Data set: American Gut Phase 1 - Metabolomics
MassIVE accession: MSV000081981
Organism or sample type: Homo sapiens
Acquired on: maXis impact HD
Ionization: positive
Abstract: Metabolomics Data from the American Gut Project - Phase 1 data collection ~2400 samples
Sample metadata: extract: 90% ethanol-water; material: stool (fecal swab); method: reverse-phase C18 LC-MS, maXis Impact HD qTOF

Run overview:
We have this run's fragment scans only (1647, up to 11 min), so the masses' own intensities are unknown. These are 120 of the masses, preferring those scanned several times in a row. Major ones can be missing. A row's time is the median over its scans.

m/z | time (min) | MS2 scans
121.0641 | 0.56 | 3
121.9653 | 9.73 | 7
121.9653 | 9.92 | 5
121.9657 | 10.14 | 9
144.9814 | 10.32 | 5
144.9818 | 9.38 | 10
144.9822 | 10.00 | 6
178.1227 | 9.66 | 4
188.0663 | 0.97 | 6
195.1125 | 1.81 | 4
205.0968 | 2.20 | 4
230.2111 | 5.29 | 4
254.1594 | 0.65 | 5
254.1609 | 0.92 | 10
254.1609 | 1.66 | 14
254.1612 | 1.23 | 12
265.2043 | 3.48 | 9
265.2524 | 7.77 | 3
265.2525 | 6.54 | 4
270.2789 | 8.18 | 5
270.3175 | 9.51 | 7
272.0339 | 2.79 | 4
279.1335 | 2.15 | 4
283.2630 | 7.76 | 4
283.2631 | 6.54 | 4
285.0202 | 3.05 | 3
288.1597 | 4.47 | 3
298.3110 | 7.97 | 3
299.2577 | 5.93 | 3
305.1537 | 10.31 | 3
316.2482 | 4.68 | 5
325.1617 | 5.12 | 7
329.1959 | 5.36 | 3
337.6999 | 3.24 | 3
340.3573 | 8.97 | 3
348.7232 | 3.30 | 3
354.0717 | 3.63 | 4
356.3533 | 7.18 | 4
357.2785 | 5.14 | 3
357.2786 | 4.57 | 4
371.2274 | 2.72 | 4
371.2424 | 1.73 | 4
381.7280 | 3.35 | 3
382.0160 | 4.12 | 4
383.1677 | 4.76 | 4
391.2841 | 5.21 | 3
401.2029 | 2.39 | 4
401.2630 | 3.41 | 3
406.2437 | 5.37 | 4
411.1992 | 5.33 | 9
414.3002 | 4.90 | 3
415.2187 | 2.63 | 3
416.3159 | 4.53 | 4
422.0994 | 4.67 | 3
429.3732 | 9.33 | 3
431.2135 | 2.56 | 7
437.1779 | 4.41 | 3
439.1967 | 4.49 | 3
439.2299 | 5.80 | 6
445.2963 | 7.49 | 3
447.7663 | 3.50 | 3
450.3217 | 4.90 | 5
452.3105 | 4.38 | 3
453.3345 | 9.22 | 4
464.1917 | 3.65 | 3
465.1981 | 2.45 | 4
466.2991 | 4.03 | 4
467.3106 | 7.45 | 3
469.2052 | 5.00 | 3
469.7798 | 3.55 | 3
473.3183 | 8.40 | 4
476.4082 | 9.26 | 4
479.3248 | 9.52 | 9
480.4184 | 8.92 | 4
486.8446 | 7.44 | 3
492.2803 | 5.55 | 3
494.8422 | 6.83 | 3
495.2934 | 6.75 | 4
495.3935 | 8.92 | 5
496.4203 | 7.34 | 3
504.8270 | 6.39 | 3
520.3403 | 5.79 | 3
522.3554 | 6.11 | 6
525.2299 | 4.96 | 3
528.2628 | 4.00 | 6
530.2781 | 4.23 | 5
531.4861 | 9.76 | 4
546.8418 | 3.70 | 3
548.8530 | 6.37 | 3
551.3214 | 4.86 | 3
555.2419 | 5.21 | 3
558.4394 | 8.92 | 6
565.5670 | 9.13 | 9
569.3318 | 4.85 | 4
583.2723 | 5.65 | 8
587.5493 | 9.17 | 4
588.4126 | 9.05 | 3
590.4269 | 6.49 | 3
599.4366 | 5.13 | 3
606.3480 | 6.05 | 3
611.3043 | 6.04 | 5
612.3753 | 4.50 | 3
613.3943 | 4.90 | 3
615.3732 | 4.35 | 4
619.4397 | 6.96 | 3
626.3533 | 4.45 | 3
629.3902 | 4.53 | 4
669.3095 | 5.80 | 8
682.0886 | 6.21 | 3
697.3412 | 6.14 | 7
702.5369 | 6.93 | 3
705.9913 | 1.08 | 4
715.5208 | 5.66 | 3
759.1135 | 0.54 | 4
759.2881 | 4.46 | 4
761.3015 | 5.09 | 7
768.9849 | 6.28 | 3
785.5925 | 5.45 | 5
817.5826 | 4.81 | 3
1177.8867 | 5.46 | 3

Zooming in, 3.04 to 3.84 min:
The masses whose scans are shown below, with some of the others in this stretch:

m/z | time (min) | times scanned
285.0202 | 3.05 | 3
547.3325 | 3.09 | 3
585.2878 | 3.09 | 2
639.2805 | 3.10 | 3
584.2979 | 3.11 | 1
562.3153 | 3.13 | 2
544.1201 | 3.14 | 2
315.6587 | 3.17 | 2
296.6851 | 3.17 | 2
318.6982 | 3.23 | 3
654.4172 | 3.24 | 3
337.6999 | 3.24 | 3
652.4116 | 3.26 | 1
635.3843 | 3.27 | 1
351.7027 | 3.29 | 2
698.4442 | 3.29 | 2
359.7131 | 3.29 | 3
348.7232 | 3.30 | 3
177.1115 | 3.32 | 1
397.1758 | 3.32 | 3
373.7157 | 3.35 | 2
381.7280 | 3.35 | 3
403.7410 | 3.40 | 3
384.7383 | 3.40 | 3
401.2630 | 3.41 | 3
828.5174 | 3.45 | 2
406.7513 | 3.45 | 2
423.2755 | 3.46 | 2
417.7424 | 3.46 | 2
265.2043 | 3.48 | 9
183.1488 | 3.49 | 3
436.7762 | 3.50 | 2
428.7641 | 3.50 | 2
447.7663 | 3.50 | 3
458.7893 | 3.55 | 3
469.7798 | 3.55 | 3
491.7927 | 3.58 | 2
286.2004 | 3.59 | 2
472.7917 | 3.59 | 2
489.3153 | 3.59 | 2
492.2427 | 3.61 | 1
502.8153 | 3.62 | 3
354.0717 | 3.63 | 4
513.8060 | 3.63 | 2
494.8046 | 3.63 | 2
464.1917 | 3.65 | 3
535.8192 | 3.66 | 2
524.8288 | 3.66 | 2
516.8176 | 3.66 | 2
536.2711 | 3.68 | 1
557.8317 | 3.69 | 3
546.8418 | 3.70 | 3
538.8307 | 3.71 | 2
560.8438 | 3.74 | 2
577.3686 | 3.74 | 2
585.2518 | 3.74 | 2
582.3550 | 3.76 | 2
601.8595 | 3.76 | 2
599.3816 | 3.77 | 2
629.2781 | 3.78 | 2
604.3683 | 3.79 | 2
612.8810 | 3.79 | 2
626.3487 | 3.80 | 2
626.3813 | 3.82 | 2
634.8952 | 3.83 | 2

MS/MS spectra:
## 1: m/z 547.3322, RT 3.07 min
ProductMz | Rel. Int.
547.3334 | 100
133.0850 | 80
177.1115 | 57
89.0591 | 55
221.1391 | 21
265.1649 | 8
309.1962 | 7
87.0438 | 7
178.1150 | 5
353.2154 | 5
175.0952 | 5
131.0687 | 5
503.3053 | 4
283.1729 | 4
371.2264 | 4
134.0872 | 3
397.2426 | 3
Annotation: Composition C24H51O13+; not identified further. (p = 0.99). Likely class: Organooxygen compounds.
Peaks:
m/z 87.0438 C4H7O2+
m/z 89.0591 C4H9O2+
m/z 133.0850 C6H13O3+
m/z 175.0952 C8H15O4+
m/z 177.1115 C8H17O4+
m/z 283.1729 C12H27O7+
m/z 353.2154 C16H33O8+
m/z 371.2264 C16H35O9+
m/z 397.2426 C18H37O9+
m/z 503.3053 C22H47O12+
m/z 547.3334 C24H51O13+ (precursor)

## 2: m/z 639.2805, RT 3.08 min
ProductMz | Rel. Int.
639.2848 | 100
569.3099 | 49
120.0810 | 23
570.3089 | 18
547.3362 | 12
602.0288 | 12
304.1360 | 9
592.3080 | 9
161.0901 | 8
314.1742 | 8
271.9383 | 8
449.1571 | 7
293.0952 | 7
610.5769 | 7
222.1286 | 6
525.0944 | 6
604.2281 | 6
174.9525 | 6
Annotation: By mass alone: 120.0810 C8H10N+. Often a marker: 120.0810 (phenylalanine immonium); isomers are possible. Formula: undetermined. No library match.

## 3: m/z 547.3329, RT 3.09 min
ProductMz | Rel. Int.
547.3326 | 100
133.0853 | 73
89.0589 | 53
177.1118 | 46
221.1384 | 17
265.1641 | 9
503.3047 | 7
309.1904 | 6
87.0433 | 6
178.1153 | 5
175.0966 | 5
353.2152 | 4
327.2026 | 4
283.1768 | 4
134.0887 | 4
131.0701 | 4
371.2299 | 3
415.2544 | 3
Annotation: Composition C24H51O13+; not identified further. (p = 0.99). Likely class: Organooxygen compounds.
Peaks:
m/z 87.0433 C4H7O2+
m/z 89.0589 C4H9O2+
m/z 131.0701 C6H11O3+
m/z 133.0853 C6H13O3+
m/z 175.0966 C8H15O4+
m/z 177.1118 C8H17O4+
m/z 221.1384 C10H21O5+
m/z 265.1641 C12H25O6+
m/z 309.1904 C14H29O7+
m/z 353.2152 C16H33O8+
m/z 503.3047 C22H47O12+
m/z 547.3326 C24H51O13+ (precursor)

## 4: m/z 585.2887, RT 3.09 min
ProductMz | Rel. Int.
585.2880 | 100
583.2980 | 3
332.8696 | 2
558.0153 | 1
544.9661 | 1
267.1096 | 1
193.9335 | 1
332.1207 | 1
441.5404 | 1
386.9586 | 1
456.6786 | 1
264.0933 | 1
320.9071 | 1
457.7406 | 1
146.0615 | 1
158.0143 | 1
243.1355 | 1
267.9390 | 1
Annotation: Best ion formula, uncertain: C24H50KO13+. A better scan would help confirm this.

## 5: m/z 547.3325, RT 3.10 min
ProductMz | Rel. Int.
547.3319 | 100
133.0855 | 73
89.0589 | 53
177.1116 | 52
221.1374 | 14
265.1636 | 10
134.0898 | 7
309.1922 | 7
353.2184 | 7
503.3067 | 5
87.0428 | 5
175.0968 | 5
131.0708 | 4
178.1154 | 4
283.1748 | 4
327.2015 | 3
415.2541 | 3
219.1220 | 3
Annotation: Likely dodecaethylene glycol, OCCOCCOCCOCCOCCOCCOCCOCCOCCOCCOCCOCCO (C24H50O13, [M+H]+). (p = 0.71). Likely class: Organooxygen compounds.
Peaks:
m/z 87.0428 C4H7O2+
m/z 89.0589 C4H9O2+
m/z 133.0855 C6H13O3+
m/z 175.0968 C8H15O4+
m/z 177.1116 C8H17O4+
m/z 219.1220 C10H19O5+
m/z 221.1374 C10H21O5+
m/z 265.1636 C12H25O6+
m/z 283.1748 C12H27O7+
m/z 327.2015 C14H31O8+
m/z 547.3319 C24H51O13+ (precursor)
Structure candidates for C24H50O13 [M+H]+, most likely first:
71% dodecaethylene glycol, OCCOCCOCCOCCOCCOCCOCCOCCOCCOCCOCCOCCO
29% other

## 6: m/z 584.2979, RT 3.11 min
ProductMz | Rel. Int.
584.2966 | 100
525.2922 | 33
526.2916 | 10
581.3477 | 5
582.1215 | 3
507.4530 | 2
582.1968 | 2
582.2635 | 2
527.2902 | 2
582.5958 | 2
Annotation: Ranked ion formulas (unconfirmed): C29H47NO9P+, score 0.28. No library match.

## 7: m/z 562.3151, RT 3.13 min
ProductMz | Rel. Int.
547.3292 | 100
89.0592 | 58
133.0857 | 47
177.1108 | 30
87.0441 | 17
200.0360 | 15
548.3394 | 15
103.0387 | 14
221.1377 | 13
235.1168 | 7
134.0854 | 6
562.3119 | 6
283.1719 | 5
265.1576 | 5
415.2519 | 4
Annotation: By mass alone: 133.0857 C6H13O3+, 103.0387 C4H7O3+, 89.0592 C4H9O2+, 87.0441 C4H7O2+. Often a marker: 133.0857 (polyethylene glycol unit), 89.0592 (polyethylene glycol unit); isomers are possible. Formula: undetermined. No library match.

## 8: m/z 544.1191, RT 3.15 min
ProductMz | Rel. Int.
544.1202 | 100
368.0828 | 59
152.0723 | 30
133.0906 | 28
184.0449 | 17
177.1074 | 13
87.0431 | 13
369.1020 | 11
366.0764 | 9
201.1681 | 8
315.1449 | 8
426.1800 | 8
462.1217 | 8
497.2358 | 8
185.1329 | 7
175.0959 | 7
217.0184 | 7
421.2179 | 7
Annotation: Likely COc1ccnc(CSc2nc3cc(OC(F)F)ccc3n2C2OC(C(=O)O)C(O)C(O)C2O)c1OC (C22H23F2N3O9S, [M+H]+). (p = 0.71).
Peaks:
m/z 87.0431 C4H7O2+
m/z 175.0959 C8H15O4+
m/z 184.0449 C4H10NO7+
m/z 185.1329 C11H18FO+
m/z 368.0828 C19H12F2N3O3+
m/z 369.1020 C20H15F2N2O3+
m/z 544.1202 C22H24F2N3O9S+ (precursor)
Structure candidates for C22H23F2N3O9S [M+H]+, most likely first:
71% COc1ccnc(CSc2nc3cc(OC(F)F)ccc3n2C2OC(C(=O)O)C(O)C(O)C2O)c1OC
29% other

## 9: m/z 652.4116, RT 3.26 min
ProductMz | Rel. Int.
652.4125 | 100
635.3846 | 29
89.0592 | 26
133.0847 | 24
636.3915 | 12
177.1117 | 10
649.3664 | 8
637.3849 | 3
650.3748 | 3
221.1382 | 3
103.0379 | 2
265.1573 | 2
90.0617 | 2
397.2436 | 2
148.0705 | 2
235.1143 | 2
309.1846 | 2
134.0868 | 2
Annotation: Likely HO-PEG14-OH, OCCOCCOCCOCCOCCOCCOCCOCCOCCOCCOCCOCCOCCOCCO (C28H58O15, [M+NH4]+). (p = 0.82). Likely class: Organooxygen compounds.
Peaks:
m/z 89.0592 C4H9O2+
m/z 103.0379 C4H7O3+
m/z 133.0847 C6H13O3+
m/z 177.1117 C8H17O4+
m/z 221.1382 C10H21O5+
m/z 265.1573 C19H21O+
m/z 309.1846 C21H25O2+
m/z 635.3846 C28H59O15+
m/z 652.4125 C28H62NO15+ (precursor)
Structure candidates for C28H58O15 [M+NH4]+, most likely first:
82% HO-PEG14-OH, OCCOCCOCCOCCOCCOCCOCCOCCOCCOCCOCCOCCOCCOCCO
18% other

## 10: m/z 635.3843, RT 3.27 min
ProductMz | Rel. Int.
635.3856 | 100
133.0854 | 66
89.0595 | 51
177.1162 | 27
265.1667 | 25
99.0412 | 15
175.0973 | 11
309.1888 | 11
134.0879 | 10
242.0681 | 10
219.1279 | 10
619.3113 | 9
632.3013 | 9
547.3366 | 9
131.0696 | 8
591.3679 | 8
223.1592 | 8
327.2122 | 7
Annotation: Appears at about the same time as scan 9, and together they fit one molecule, C28H58O15, as [M+NH4]+ there and [M+H]+ here. So this ion is probably C28H59O15+.

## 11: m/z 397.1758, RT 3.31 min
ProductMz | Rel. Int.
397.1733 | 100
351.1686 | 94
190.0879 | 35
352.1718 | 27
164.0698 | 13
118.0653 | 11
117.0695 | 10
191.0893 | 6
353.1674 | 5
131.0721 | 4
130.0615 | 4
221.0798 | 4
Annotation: [M+H]+ of C22H24N2O5: Benazeprilat, O=C(O)CN1C(=O)C(NC(CCc2ccccc2)C(=O)O)CCc2ccccc21, or an isomer much like it. (p = 0.95). Likely class: Carboxylic acids and derivatives.
Peaks:
m/z 117.0695 C9H9+
m/z 118.0653 C8H8N+
m/z 164.0698 C9H10NO2+
m/z 221.0798 C12H13O4+
m/z 351.1686 C21H23N2O3+
m/z 397.1733 C22H25N2O5+ (precursor)

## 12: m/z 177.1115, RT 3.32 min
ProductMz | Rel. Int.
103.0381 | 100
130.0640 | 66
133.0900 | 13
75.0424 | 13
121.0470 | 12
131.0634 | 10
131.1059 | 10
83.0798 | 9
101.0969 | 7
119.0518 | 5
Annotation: Composition C8H17O4+; not identified further. A better scan would help confirm this.

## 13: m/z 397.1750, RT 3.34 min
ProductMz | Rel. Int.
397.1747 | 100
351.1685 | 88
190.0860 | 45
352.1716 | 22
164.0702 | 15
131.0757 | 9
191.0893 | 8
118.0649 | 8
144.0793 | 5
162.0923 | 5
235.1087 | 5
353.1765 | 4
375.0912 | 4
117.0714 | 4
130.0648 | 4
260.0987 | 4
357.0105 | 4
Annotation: [M+H]+ of C22H24N2O5; probably Benazeprilat, O=C(O)CN1C(=O)C(NC(CCc2ccccc2)C(=O)O)CCc2ccccc21 or a near isomer. A better scan would help confirm this. (p = 0.75).
Peaks:
m/z 118.0649 C8H8N+
m/z 130.0648 C9H8N+
m/z 144.0793 C10H10N+
m/z 164.0702 C9H10NO2+
m/z 190.0860 C11H12NO2+
m/z 351.1685 C21H23N2O3+
m/z 397.1747 C22H25N2O5+ (precursor)
Structure candidates for C22H24N2O5 [M+H]+, most likely first:
47% Benazeprilat, O=C(O)CN1C(=O)C(NC(CCc2ccccc2)C(=O)O)CCc2ccccc21
53% other

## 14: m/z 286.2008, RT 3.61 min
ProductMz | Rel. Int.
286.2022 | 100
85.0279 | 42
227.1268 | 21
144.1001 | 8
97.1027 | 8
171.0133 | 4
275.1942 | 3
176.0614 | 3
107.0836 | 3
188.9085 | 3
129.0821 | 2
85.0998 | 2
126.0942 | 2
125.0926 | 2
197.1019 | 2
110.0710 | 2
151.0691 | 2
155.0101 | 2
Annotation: Lipid: CAR 8:1 (C15H27NO4, [M+H]+). Double-bond position and branching are not determined.
Peaks:
m/z 85.0279 C4H5O2+
m/z 227.1268 C12H19O4+
m/z 286.2022 C15H28NO4+ (precursor)

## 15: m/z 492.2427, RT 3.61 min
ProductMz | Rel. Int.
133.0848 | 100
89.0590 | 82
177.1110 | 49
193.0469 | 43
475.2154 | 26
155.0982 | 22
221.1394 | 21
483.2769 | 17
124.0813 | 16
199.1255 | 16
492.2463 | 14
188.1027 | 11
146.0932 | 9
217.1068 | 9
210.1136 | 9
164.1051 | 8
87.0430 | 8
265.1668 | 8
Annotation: Best ion formula, uncertain: C22H38NO11+. (p = 0.56).
Peaks:
m/z 87.0430 C4H7O2+
m/z 89.0590 C4H9O2+
m/z 133.0848 C6H13O3+
m/z 177.1110 C8H17O4+
m/z 217.1068 C10H17O5+
m/z 221.1394 C13H19NO2+•
m/z 475.2154 C22H35O11+
m/z 492.2463 C22H38NO11+ (precursor)

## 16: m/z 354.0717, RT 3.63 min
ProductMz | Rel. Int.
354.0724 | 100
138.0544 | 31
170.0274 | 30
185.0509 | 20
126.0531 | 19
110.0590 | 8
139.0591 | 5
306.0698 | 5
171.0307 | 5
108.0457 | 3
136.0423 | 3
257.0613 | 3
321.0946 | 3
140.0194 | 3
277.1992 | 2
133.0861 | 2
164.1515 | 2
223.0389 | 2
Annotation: Formula C15H13F2N3O3S, ion [M+H]+. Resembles 4'-O-Demethyl pantoprazole sulfide (COc1c(CSc2nc3ccc(OC(F)F)cc3[nH]2)[nH]ccc1=O) but not peak for peak; possibly an isomer.
Peaks:
m/z 108.0457 C3H7FNO2+
m/z 110.0590 C6H8NO+
m/z 136.0423 C4H10NO2S+
m/z 138.0544 C7H8NO2+
m/z 170.0274 C4H9FNO3S+
m/z 354.0724 C15H14F2N3O3S+ (precursor)

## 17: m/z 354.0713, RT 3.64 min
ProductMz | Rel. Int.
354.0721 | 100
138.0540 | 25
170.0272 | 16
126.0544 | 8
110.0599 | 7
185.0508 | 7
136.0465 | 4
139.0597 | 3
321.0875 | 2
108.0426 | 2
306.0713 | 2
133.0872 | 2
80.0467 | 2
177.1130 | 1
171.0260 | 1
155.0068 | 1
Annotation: [M+H]+ of C15H13F2N3O3S. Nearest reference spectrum 4'-O-Demethyl pantoprazole sulfide, COc1c(CSc2nc3ccc(OC(F)F)cc3[nH]2)[nH]ccc1=O; the fit is partial, so an isomer is as likely.
Peaks:
m/z 126.0544 C6H8NO2+
m/z 138.0540 C7H8NO2+
m/z 354.0721 C15H14F2N3O3S+ (precursor)

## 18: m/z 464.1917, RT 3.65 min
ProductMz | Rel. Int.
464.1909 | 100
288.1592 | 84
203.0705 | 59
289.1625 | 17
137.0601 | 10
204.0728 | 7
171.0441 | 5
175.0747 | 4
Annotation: Likely formula C23H29NO9 ([M+H]+, ion C23H30NO9+). (p = 0.97). Likely class: Organooxygen compounds.
Peaks:
m/z 137.0601 C8H9O2+
m/z 171.0441 C11H7O2+
m/z 175.0747 C11H11O2+
m/z 203.0705 C12H11O3+
m/z 288.1592 C17H22NO3+
m/z 464.1909 C23H30NO9+ (precursor)
Structure candidates for C23H29NO9 [M+H]+, most likely first:
21% COc1cc(C=CC=CC(=O)N2CCCCC2)ccc1OC1OC(C(=O)O)C(O)C(O)C1O (in silico)
3% COc1ccc(C=CC=CC(=O)N2CCCCC2)cc1OC1OC(C(=O)O)C(O)C(O)C1O (in silico)
76% other

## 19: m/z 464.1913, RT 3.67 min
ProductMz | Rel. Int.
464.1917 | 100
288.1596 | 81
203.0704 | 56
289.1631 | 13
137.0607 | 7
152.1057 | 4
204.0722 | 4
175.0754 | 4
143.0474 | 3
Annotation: Composition C23H30NO9+; not identified further.

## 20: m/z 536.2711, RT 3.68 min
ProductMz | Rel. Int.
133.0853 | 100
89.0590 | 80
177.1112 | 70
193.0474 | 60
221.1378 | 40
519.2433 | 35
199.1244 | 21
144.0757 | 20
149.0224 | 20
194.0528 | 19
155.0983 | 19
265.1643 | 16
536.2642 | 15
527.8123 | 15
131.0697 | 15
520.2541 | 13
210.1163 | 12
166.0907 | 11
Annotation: Likely formula C24H38O12 ([M+NH4]+, ion C24H42NO12+). (p = 0.95). Likely class: Benzene and substituted derivatives.
Peaks:
m/z 89.0590 C4H9O2+
m/z 131.0697 C6H11O3+
m/z 133.0853 C6H13O3+
m/z 149.0224 C8H5O3+
m/z 177.1112 C8H17O4+
m/z 221.1378 C10H21O5+
m/z 265.1643 C12H25O6+
m/z 519.2433 C24H39O12+
m/z 536.2642 C24H42NO12+ (precursor)
Structure candidates for C24H38O12 [M+NH4]+, most likely first:
19% O=C(O)c1ccccc1C(=O)OCCOCCOCCOCCOCCOCCOCCOCCO (in silico)
5% O=C(OCCOCCOCCOCCO)c1ccccc1C(=O)OCCOCCOCCOCCO
76% other

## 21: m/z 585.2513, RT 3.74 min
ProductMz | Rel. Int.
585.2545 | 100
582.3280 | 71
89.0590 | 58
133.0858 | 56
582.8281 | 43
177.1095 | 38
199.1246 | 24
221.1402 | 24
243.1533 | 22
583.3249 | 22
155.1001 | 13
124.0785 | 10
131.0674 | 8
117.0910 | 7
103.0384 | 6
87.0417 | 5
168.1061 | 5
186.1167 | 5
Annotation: By mass alone: 133.0858 C6H13O3+, 117.0910 C6H13O2+, 103.0384 C4H7O3+, 89.0590 C4H9O2+. Often a marker: 133.0858 (polyethylene glycol unit), 89.0590 (polyethylene glycol unit); isomers are possible. Formula: undetermined. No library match.

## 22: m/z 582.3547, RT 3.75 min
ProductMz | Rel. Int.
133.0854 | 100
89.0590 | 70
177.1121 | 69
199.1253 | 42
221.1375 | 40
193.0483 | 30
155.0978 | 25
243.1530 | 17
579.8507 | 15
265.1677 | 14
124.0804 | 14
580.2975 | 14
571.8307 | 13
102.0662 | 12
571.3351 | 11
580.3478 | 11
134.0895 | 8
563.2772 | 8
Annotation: By mass alone: 133.0854 C6H13O3+, 89.0590 C4H9O2+. Often a marker: 133.0854 (polyethylene glycol unit), 89.0590 (polyethylene glycol unit); isomers are possible. Formula: undetermined. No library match.

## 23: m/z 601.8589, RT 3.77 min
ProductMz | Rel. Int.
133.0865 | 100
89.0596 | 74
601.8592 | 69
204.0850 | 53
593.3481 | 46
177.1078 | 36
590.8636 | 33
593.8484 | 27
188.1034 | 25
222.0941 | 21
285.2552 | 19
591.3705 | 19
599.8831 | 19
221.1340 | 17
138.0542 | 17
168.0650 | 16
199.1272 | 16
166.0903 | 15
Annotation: By mass alone: 168.0650 C8H10NO3+, 138.0542 C7H8NO2+, 89.0596 C4H9O2+. Often a marker: 89.0596 (polyethylene glycol unit); isomers are possible. Formula: undetermined. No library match.

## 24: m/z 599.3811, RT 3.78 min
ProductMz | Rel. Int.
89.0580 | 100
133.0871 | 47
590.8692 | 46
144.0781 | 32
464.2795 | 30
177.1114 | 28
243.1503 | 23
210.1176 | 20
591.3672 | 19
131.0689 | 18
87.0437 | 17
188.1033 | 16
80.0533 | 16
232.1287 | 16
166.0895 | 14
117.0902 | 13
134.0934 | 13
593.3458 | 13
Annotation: By mass alone: 87.0437 C4H7O2+. Formula: undetermined. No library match.

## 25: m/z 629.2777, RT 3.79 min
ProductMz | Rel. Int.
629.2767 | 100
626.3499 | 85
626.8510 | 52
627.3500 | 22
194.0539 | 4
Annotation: Composition C28H46NaO14+; not identified further. This ion alone may not settle the call. Some main peaks are unassigned, so the spectrum may be mixed.

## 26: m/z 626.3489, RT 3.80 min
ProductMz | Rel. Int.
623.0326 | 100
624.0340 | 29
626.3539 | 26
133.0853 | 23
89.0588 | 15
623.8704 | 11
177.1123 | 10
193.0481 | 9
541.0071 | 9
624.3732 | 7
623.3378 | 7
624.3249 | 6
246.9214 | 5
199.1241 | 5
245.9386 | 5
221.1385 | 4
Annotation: Best ion formula, uncertain: C30H53NNaO11+. This ion alone may not settle the call. Some main peaks are unassigned, so the spectrum may be mixed.

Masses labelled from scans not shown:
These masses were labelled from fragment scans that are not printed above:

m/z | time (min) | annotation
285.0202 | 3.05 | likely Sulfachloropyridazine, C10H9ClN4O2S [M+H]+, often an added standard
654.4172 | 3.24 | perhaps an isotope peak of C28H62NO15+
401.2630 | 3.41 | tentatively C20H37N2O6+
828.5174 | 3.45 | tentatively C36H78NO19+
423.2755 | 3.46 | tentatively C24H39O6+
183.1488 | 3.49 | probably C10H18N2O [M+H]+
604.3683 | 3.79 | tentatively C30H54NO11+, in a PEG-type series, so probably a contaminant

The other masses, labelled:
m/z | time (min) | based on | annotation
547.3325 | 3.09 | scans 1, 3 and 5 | likely dodecaethylene glycol, C24H50O13 [M+H]+, usually a lab contaminant
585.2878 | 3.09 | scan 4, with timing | probably [M+K]+ of the molecule that gives 547.3325 (likely dodecaethylene glycol), usually a lab contaminant
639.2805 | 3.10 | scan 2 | unassigned
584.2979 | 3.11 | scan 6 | unassigned
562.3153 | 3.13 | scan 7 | unassigned
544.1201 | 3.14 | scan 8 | likely COc1ccnc(CSc2nc3cc(OC(F)F)ccc3n2C2OC(C(=O)O)C(O)C(O)C2O)c1OC, C22H23F2N3O9S [M+H]+
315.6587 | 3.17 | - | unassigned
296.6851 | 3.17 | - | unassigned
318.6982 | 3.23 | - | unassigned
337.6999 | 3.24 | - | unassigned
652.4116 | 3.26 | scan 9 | likely HO-PEG14-OH, C28H58O15 [M+NH4]+, usually a lab contaminant
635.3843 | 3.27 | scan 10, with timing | probably [M+H]+ of the molecule that gives 652.4116 (likely HO-PEG14-OH), usually a lab contaminant
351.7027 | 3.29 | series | probably an ethoxylated polymer, one of a series 44.026 Da apart in neutral mass
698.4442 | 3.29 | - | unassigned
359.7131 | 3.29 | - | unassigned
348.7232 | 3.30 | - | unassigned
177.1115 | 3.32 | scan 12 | probably C8H17O4+
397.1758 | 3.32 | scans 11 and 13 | Benazeprilat or an isomer, C22H24N2O5 [M+H]+
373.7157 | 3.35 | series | probably an ethoxylated polymer, one of a series 44.026 Da apart in neutral mass
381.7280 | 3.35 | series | probably an ethoxylated polymer, one of a series 44.026 Da apart in neutral mass
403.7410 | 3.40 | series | probably an ethoxylated polymer, one of a series 44.026 Da apart in neutral mass
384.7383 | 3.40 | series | probably an ethoxylated polymer, one of a series 44.026 Da apart in neutral mass
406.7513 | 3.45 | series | probably an ethoxylated polymer, one of a series 44.026 Da apart in neutral mass
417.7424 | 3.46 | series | probably an ethoxylated polymer, one of a series 44.026 Da apart in neutral mass
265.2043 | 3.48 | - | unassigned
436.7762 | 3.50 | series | probably an ethoxylated polymer, one of a series 44.026 Da apart in neutral mass
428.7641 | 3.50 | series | probably an ethoxylated polymer, one of a series 44.026 Da apart in neutral mass
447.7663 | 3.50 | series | probably an ethoxylated polymer, one of a series 44.026 Da apart in neutral mass
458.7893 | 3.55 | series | probably an ethoxylated polymer, one of a series 44.026 Da apart in neutral mass
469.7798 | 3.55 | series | probably an ethoxylated polymer, one of a series 44.026 Da apart in neutral mass
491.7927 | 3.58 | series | probably an ethoxylated polymer, one of a series 44.026 Da apart in neutral mass
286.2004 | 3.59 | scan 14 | CAR 8:1, C15H27NO4 [M+H]+
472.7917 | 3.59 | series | probably an ethoxylated polymer, one of a series 44.026 Da apart in neutral mass
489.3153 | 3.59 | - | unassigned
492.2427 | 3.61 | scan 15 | tentatively C22H38NO11+
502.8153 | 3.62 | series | probably an ethoxylated polymer, one of a series 44.026 Da apart in neutral mass
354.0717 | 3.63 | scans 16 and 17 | tentatively 4'-O-Demethyl pantoprazole sulfide or an isomer, C15H13F2N3O3S [M+H]+
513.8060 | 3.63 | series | probably an ethoxylated polymer, one of a series 44.026 Da apart in neutral mass
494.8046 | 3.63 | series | probably an ethoxylated polymer, one of a series 44.026 Da apart in neutral mass
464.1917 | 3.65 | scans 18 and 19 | probably C23H29NO9 [M+H]+
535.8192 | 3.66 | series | probably an ethoxylated polymer, one of a series 44.026 Da apart in neutral mass
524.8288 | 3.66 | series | probably an ethoxylated polymer, one of a series 44.026 Da apart in neutral mass
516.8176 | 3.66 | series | probably an ethoxylated polymer, one of a series 44.026 Da apart in neutral mass
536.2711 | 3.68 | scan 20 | probably C24H38O12 [M+NH4]+
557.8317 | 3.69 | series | probably an ethoxylated polymer, one of a series 44.026 Da apart in neutral mass
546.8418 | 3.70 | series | probably an ethoxylated polymer, one of a series 44.026 Da apart in neutral mass
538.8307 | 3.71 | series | probably an ethoxylated polymer, one of a series 44.026 Da apart in neutral mass
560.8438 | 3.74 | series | probably an ethoxylated polymer, one of a series 44.026 Da apart in neutral mass
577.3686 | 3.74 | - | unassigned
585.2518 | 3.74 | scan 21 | unassigned
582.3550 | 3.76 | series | probably an ethoxylated polymer, one of a series 44.026 Da apart in neutral mass
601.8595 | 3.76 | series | probably an ethoxylated polymer, one of a series 44.026 Da apart in neutral mass
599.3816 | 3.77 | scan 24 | unassigned
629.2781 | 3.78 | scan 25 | probably C28H46NaO14+ (the spectrum may be mixed)
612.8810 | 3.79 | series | probably an ethoxylated polymer, one of a series 44.026 Da apart in neutral mass
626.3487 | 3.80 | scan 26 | tentatively C30H53NNaO11+ (the spectrum may be mixed)
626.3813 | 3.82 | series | probably an ethoxylated polymer, one of a series 44.026 Da apart in neutral mass
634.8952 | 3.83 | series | probably an ethoxylated polymer, one of a series 44.026 Da apart in neutral mass

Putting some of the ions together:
- At 3.09 min, 2 masses probably come from one molecule, likely dodecaethylene glycol (C24H50O13), usually a lab contaminant: 547.3325 [M+H]+ and 585.2878 [M+K]+.
- At 3.26 min, 2 masses probably come from one molecule, likely HO-PEG14-OH (C28H58O15), usually a lab contaminant: 652.4116 [M+NH4]+ and 635.3843 [M+H]+.